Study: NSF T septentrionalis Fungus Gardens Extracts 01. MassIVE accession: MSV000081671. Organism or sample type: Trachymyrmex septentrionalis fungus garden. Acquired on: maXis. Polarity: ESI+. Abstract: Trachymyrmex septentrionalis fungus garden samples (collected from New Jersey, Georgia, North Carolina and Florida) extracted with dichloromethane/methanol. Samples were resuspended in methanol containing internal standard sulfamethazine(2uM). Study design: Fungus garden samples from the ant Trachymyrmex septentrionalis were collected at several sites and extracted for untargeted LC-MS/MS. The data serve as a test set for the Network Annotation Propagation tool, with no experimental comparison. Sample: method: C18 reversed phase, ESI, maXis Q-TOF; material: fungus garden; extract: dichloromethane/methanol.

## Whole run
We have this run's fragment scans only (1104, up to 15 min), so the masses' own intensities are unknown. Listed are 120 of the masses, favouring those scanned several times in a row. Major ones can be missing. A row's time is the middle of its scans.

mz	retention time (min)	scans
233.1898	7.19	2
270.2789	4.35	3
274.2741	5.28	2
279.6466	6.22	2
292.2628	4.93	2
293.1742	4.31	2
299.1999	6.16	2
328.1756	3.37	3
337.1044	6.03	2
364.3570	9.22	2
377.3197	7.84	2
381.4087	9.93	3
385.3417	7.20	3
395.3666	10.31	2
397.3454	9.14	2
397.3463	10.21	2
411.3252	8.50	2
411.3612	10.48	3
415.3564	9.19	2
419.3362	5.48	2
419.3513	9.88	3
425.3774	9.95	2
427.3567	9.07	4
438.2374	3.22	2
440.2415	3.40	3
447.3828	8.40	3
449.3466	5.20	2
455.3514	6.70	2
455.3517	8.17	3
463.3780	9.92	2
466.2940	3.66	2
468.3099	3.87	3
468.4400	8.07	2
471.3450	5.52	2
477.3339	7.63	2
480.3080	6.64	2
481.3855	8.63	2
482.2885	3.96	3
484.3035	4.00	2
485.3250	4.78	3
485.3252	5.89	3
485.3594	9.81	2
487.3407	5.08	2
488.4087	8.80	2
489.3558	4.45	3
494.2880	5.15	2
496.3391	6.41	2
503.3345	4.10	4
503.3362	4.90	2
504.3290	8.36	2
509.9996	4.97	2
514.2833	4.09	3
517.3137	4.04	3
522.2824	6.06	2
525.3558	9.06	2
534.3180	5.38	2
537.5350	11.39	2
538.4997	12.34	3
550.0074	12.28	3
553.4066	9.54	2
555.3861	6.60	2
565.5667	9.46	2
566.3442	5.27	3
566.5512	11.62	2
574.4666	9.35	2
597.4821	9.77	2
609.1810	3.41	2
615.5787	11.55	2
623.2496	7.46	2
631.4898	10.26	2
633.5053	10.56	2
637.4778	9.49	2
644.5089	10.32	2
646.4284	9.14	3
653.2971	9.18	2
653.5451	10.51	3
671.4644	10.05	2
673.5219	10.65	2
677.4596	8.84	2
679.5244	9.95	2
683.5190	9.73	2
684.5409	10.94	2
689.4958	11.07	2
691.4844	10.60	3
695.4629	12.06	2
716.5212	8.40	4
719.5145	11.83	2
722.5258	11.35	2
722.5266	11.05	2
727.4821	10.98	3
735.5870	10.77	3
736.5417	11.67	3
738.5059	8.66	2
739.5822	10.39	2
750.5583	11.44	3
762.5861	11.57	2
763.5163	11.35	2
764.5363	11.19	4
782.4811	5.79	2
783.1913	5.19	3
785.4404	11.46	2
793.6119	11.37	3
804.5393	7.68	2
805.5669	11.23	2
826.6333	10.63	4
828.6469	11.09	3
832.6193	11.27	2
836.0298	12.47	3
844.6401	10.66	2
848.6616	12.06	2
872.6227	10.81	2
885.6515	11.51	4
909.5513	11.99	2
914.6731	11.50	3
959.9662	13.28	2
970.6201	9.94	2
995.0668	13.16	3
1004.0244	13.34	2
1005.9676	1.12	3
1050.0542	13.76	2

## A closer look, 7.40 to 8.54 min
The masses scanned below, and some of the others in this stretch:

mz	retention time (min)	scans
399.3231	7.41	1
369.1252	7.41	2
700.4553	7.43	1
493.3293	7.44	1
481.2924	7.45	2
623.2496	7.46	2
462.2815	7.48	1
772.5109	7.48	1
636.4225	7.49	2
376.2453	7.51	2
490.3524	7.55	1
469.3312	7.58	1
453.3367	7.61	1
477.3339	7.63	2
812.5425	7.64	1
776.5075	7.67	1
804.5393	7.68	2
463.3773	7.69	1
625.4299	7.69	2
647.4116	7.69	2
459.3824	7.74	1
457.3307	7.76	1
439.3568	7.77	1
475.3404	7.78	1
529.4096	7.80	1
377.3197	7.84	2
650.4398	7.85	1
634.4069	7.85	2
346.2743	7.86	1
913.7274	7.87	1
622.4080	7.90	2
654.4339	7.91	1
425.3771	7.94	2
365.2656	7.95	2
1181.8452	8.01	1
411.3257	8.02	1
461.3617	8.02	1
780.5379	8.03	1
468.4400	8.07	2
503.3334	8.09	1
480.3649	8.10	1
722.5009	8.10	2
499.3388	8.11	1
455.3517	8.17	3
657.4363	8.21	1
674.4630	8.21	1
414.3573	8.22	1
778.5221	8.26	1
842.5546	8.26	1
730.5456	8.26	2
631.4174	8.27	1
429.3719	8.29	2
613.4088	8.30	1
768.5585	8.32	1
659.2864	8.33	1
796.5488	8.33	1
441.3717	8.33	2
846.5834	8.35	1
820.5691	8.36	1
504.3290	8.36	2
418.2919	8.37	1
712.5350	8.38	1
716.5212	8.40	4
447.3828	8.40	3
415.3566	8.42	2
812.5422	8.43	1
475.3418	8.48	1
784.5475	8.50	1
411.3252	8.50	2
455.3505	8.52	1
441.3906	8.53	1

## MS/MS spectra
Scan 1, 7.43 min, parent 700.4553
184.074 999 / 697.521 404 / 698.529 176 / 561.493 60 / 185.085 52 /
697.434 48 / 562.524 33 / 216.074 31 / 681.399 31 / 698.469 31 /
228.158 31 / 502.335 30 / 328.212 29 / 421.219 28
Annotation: Likely the lipid PS O-31:4 (C37H66NO9P, [M+H]+).
Peaks: m/z 184.074 C5H15NO4P+

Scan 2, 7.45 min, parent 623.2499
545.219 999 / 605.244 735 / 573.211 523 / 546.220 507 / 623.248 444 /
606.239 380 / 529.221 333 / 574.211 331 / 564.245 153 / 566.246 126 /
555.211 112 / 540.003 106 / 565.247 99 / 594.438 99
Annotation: Ion C35H35N4O7+, likely [M+H]+ of C35H34N4O7; structure open.

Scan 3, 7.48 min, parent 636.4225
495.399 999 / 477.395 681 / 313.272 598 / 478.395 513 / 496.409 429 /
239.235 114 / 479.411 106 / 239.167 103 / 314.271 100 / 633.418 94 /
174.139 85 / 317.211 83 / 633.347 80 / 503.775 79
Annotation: Best ion formula, uncertain: C32H63NO9P+. A better scan would help confirm this.

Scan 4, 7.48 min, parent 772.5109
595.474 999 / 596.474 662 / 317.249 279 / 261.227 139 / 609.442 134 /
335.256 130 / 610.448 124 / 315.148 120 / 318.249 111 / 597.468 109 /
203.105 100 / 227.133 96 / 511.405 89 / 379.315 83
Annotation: Best ion formula, uncertain: C41H75NO10P+.
Peaks: m/z 315.148 C18H21NO4+• | m/z 335.256 C21H35O3+ | m/z 595.474 C39H63O4+ | m/z 609.442 C39H62O3P+ | m/z 610.448 C38H60NO5+

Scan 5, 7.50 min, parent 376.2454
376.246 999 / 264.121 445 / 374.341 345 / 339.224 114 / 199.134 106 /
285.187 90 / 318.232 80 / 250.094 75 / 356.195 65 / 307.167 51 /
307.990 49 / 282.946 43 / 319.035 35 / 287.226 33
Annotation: Best ion formula, uncertain: C20H35NNaO4+. A better scan would help confirm this.

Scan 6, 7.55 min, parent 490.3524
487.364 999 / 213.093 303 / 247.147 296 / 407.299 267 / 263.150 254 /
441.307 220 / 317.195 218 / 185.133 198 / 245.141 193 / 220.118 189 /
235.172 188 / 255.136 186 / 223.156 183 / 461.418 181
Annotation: Best ion formula, uncertain: C29H48NO5+. Some main peaks are unassigned, so the spectrum may be mixed.

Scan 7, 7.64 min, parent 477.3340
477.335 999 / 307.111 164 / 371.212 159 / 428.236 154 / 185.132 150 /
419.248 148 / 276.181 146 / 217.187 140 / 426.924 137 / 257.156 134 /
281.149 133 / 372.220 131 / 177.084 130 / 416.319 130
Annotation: The ion is C30H46NaO3+. Another ion of the same compound would help confirm this. Some main peaks are unassigned, so the spectrum may be mixed.

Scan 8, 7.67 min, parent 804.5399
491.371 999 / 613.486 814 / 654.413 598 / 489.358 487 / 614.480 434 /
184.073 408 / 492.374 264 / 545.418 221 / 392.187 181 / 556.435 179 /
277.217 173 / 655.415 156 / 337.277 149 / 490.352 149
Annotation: Best ion formula, uncertain: C42H79NO11P+. A better scan would help confirm this.
Peaks: m/z 184.073 C5H15NO4P+ | m/z 277.217 C18H29O2+ | m/z 337.277 C24H35N+• | m/z 392.187 C24H26NO4+ | m/z 489.358 C30H49O5+ | m/z 490.352 C29H48NO5+ | m/z 491.371 C30H51O5+ | m/z 545.418 C34H57O5+ | m/z 556.435 C28H63NO7P+ | m/z 614.480 C39H67O3P+•

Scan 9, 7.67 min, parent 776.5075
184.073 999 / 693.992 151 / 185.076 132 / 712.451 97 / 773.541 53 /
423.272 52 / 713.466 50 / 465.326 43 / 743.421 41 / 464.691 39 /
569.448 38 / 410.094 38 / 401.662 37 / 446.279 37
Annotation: Best ion formula, uncertain: C40H75NO11P+. Class: Glycerophospholipids.
Peaks: m/z 184.073 C5H15NO4P+ | m/z 423.272 C24H39O6+

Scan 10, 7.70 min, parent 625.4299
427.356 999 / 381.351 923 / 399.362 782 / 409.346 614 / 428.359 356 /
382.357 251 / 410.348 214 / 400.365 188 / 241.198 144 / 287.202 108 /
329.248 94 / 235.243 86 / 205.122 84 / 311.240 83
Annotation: Ion C35H61O9+, likely [M+H]+ of C35H60O9; structure open. Class: Steroids and steroid derivatives.
Peaks: m/z 205.122 C13H17O2+ | m/z 235.243 C17H31+ | m/z 329.248 C22H33O2+ | m/z 381.351 C28H45+ | m/z 382.357 C28H46+• | m/z 399.362 C28H47O+ | m/z 427.356 C29H47O2+

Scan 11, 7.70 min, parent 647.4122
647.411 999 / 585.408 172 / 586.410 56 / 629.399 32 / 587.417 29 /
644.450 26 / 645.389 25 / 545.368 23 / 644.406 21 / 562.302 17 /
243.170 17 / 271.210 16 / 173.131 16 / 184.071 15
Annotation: Comes out with scan 10, and the two masses fit one molecule, C35H60O9, as [M+H]+ there and [M+Na]+ here. That would make the ion C35H60NaO9+.

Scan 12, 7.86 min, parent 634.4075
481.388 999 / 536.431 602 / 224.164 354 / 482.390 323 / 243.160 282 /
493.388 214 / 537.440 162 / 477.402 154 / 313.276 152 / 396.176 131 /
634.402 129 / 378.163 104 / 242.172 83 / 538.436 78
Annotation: Best ion formula, uncertain: C32H61NO9P+.
Peaks: m/z 224.164 C13H22NO2+ | m/z 243.160 C13H23O4+ | m/z 313.276 C22H35N+• | m/z 396.176 C16H31NO8P+ | m/z 481.388 C29H53O5+ | m/z 493.388 C30H53O5+ | m/z 536.431 C32H58NO5+ | m/z 537.440 C32H59NO5+• | m/z 634.402 C32H61NO9P+ precursor

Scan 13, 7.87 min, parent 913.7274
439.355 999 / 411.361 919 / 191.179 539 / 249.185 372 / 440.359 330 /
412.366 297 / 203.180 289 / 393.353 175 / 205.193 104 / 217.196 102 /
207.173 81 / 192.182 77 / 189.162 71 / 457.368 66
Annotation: The ion is C60H97O6+.
Peaks: m/z 191.179 C14H23+ | m/z 207.173 C14H23O+ | m/z 217.196 C16H25+ | m/z 249.185 C16H25O2+ | m/z 393.353 C29H45+ | m/z 411.361 C29H47O+ | m/z 439.355 C30H47O2+ | m/z 457.368 C30H49O3+

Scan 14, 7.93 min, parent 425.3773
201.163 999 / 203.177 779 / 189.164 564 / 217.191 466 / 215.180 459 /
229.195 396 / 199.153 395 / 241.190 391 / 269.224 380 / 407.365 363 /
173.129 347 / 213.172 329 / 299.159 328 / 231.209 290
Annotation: The ion is C30H49O+. Some main peaks are unassigned, so the spectrum may be mixed.

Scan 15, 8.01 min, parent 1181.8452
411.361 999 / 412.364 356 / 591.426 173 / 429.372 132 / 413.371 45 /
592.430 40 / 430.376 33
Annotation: The ion is C70H117O14+. Class: Steroids and steroid derivatives.
Peaks: m/z 411.361 C29H47O+ | m/z 429.372 C29H49O2+

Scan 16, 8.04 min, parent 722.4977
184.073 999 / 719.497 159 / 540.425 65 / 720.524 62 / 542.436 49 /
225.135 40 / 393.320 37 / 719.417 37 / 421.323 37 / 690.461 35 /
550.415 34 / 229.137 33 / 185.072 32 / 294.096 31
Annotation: A weak lead: PS 31:0, C37H72NO10P, [M+H]+. A better scan would help confirm this.
Peaks: m/z 184.073 C5H15NO4P+ | m/z 540.425 C31H58NO6+

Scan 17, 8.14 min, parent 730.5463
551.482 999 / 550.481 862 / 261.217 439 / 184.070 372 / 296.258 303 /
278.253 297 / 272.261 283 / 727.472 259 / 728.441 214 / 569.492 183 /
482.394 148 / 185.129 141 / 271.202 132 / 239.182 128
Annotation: Mass differences fit C6H12O6 to 550.481.

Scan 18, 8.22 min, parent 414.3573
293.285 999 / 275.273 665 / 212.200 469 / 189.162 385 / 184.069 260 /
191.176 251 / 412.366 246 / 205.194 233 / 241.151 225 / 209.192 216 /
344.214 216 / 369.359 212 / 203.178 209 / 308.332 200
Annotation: The ion is C24H48NO4+. Some main peaks are unassigned, so the spectrum may be mixed.

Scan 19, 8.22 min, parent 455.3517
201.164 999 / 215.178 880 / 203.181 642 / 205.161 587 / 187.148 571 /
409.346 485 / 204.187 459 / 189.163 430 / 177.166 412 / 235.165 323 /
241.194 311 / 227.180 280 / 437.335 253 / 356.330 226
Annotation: The ion is C30H47O3+.

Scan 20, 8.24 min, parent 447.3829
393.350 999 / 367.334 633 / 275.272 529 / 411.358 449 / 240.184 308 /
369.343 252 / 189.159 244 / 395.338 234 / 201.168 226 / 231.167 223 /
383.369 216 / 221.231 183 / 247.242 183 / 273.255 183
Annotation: The ion is C29H51O3+. Some main peaks are unassigned, so the spectrum may be mixed.

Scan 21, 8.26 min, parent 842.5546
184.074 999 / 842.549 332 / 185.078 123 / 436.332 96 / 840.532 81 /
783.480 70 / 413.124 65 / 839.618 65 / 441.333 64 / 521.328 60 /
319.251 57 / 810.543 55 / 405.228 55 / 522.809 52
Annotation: Best ion formula, uncertain: C45H81NO11P+. Class: Glycerophospholipids.
Peaks: m/z 184.074 C5H15NO4P+ | m/z 405.228 C23H33O6+ | m/z 413.124 C22H21O8+ | m/z 441.333 C22H50O6P+ | m/z 783.480 C42H72O11P+ | m/z 842.549 C45H81NO11P+ precursor

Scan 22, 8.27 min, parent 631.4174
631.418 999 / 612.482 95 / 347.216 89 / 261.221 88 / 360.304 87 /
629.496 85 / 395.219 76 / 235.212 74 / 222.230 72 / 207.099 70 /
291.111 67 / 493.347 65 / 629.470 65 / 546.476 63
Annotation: Best ion formula, uncertain: C35H60NaO8+. Another ion of the same compound would help confirm this.

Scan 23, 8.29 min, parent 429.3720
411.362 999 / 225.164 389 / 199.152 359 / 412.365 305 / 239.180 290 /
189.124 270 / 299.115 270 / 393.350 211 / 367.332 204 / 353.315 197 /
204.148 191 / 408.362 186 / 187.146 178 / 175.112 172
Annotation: The ion is C29H49O2+. Some main peaks are unassigned, so the spectrum may be mixed.

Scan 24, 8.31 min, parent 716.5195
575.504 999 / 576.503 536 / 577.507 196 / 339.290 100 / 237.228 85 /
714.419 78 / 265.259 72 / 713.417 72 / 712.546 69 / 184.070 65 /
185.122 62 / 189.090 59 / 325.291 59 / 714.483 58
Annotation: The ion is C39H75NO8P+. Class: Glycerophospholipids.
Peaks: m/z 339.290 C21H39O3+ | m/z 575.504 C37H67O4+

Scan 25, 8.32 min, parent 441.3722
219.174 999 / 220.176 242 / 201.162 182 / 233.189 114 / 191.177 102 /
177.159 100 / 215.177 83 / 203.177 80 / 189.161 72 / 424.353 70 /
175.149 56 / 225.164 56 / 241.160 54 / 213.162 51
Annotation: The ion is C30H49O2+.
Peaks: m/z 219.174 C15H23O+ | m/z 225.164 C17H21+
Chance of each structure for C30H50O3 [M+H-H2O]+: 0.11 CC1(CO)CCC2(C)CCC3(C)C(=CC(O)C4C5(C)CCC(O)C(C)(C)C5CCC43C)C2C1 | 0.89 not listed

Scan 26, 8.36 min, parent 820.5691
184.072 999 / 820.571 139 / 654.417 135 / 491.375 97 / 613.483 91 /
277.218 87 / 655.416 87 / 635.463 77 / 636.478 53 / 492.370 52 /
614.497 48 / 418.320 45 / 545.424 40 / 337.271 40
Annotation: Best ion formula, uncertain: C43H83NO11P+.
Peaks: m/z 492.370 C29H50NO5+ | m/z 614.497 C35H68NO7+ | m/z 635.463 C34H68O8P+ | m/z 655.416 C32H64O11P+ | m/z 820.571 C43H83NO11P+ precursor

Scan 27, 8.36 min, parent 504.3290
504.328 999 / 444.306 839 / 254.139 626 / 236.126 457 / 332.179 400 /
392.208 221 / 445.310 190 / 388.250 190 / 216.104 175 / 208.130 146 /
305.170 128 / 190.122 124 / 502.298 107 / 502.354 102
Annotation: Ion C27H47NNaO6+, likely [M+Na]+ of C27H47NO6; structure open. A better scan would help confirm this.
Peaks: m/z 190.122 C12H16NO+ | m/z 208.130 C10H19NNaO2+ | m/z 236.126 C11H19NNaO3+ | m/z 254.139 C13H20NO4+ | m/z 444.306 C25H43NNaO4+ | m/z 504.328 C27H47NNaO6+ precursor

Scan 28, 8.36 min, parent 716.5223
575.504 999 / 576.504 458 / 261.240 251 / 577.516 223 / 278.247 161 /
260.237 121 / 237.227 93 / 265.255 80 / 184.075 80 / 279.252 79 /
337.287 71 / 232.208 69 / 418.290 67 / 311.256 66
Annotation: The ion is C39H75NO8P+. Class: Glycerophospholipids.
Peaks: m/z 184.075 C12H10NO+ | m/z 260.237 C18H30N+ | m/z 278.247 C18H32NO+ | m/z 311.256 C19H35O3+ | m/z 575.504 C37H67O4+ | m/z 577.516 C37H69O4+

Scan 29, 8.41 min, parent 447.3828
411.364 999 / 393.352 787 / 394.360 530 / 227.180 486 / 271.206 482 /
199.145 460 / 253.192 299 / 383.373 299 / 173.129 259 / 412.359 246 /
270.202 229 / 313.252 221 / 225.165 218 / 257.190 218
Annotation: Best ion formula, uncertain: C29H51O3+. Some main peaks are unassigned, so the spectrum may be mixed.

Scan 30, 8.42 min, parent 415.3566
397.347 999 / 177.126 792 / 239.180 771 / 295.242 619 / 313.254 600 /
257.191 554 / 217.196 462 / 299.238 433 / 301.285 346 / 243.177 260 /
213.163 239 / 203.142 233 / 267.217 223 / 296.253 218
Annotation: The ion is C28H47O2+. A better scan would help confirm this.

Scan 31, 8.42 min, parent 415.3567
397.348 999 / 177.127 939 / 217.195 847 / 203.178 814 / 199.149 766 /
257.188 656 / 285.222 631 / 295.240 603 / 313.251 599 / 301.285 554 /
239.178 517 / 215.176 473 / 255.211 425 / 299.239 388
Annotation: Ion C28H47O2+, likely [M+H]+ of C28H46O2; structure open.

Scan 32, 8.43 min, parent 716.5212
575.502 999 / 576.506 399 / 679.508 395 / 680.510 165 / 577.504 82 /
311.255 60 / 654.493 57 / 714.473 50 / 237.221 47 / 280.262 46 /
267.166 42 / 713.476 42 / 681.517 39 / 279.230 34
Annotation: PE 34:2, C39H74NO8P, [M+H]+; phosphatidylethanolamine by its class-specific fragments. Sum composition; the individual chains are not resolved.
Peaks: m/z 237.221 C16H29O+ | m/z 575.502 C37H67O4+

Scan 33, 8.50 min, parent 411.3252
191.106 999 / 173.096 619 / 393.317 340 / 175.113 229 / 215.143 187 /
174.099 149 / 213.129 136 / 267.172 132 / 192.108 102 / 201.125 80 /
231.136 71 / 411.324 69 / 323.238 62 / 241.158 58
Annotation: The ion is C28H43O2+. A better scan would help confirm this.
Peaks: m/z 173.096 C12H13O+ | m/z 191.106 C12H15O2+ | m/z 215.143 C15H19O+ | m/z 241.158 C17H21O+ | m/z 411.324 C28H43O2+ precursor
Chance of each structure: 0.21 Ergosterol peroxide, CC(C)C(C)C=CC(C)C1CCC2C1(C)CCC1C23C=CC2(CC(O)CCC12C)OO3 as [M+H-H2O]+ | 0.09 cyathisterone, CC(C)C(C)C=CC(C)C1CCC2C3=CC(=O)C4CC(=O)CCC4(C)C3CCC21C as [M+H]+ | 0.05 (6alpha,22E)-6-Hydroxy-4,7,22-ergostatrien-3-one, CC(C)C(C)C=CC(C)C1CCC2C3=CC(O)C4=CC(=O)CCC4(C)C3CCC21C as [M+H]+ | 0.65 not listed

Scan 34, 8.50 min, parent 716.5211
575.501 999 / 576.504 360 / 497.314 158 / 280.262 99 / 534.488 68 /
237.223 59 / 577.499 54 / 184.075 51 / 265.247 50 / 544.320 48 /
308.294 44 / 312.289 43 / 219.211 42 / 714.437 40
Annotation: The ion is C39H75NO8P+. Class: Glycerophospholipids.
Peaks: m/z 184.075 C12H10NO+ | m/z 219.211 C16H27+ | m/z 308.294 C20H38NO+ | m/z 312.289 C19H38NO2+ | m/z 534.488 C34H64NO3+ | m/z 575.501 C37H67O4+

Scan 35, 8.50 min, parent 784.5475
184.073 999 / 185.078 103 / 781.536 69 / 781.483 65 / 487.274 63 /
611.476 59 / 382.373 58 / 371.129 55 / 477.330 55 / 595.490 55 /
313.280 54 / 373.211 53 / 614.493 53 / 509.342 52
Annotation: Ion C43H79NO9P+, likely [M+H]+ of C43H78NO9P; structure open. Class: Glycerophospholipids.
Peaks: m/z 184.073 C5H15NO4P+ | m/z 595.490 C36H67O6+

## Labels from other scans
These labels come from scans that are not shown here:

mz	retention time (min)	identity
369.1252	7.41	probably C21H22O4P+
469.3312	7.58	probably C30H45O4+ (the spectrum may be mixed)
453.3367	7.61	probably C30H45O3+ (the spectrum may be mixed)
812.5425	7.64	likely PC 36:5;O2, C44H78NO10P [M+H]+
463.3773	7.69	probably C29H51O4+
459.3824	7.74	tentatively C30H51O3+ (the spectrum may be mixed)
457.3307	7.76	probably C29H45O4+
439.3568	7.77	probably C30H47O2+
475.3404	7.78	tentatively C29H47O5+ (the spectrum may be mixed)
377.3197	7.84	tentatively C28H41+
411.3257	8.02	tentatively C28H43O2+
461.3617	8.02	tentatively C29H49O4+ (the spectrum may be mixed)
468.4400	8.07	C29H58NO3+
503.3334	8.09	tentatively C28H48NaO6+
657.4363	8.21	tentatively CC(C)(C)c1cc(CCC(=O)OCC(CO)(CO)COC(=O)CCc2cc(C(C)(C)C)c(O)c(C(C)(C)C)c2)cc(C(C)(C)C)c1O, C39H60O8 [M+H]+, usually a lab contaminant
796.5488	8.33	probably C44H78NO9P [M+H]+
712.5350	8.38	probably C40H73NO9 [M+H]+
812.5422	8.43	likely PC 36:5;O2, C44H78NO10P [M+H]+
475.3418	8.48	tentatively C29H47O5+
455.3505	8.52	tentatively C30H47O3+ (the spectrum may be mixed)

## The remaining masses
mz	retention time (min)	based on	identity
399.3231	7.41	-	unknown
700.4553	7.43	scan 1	likely PS O-31:4, C37H66NO9P [M+H]+
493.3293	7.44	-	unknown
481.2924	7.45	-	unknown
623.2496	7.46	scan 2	probably C35H34N4O7 [M+H]+
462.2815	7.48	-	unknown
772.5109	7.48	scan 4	tentatively C41H75NO10P+
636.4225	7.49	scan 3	tentatively C32H63NO9P+
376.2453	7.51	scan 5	tentatively C20H35NNaO4+
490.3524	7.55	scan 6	tentatively C29H48NO5+ (the spectrum may be mixed)
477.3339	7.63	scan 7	probably C30H46NaO3+ (the spectrum may be mixed)
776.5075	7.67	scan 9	tentatively C40H75NO11P+
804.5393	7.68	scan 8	tentatively C42H79NO11P+
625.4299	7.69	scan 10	probably C35H60O9 [M+H]+
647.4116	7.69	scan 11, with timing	probably [M+Na]+ of the molecule that gives 625.4299 (C35H60O9)
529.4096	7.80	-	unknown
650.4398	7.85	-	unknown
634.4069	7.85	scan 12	tentatively C32H61NO9P+
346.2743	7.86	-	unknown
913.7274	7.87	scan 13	C60H97O6+
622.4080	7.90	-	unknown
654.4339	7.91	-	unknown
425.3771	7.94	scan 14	probably C30H49O+ (the spectrum may be mixed)
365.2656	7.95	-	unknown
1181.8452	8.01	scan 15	C70H117O14+
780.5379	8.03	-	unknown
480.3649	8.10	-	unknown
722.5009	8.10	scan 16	tentatively PS 31:0, C37H72NO10P [M+H]+
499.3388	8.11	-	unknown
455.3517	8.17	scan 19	probably C30H47O3+
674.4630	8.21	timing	probably [M+NH4]+ of the molecule that gives 657.4363 (C39H60O8), usually a lab contaminant
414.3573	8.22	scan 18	probably C24H48NO4+ (the spectrum may be mixed)
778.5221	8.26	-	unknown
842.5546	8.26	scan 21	tentatively C45H81NO11P+
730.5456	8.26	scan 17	unknown
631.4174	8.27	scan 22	tentatively C35H60NaO8+
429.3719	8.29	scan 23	probably C29H49O2+ (the spectrum may be mixed)
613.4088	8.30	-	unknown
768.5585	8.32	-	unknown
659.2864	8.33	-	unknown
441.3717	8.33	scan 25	C30H49O2+
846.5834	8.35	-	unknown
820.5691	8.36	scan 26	tentatively C43H83NO11P+
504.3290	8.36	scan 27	probably C27H47NO6 [M+Na]+
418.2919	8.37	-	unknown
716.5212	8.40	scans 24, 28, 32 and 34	PE 34:2, C39H74NO8P [M+H]+
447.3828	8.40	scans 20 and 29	probably C29H51O3+ (the spectrum may be mixed)
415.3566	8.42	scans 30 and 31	probably C28H46O2 [M+H]+
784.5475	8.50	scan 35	probably C43H78NO9P [M+H]+
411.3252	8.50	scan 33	probably C28H43O2+
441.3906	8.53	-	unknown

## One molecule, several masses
- At 7.69 min, 2 masses probably come from one molecule, C35H60O9: 625.4299 [M+H]+ and 647.4116 [M+Na]+.
- At 8.21 min, 2 masses probably come from one molecule, tentatively CC(C)(C)c1cc(CCC(=O)OCC(CO)(CO)COC(=O)CCc2cc(C(C)(C)C)c(O)c(C(C)(C)C)c2)cc(C(C)(C)C)c1O (C39H60O8), usually a lab contaminant: 657.4363 [M+H]+ and 674.4630 [M+NH4]+.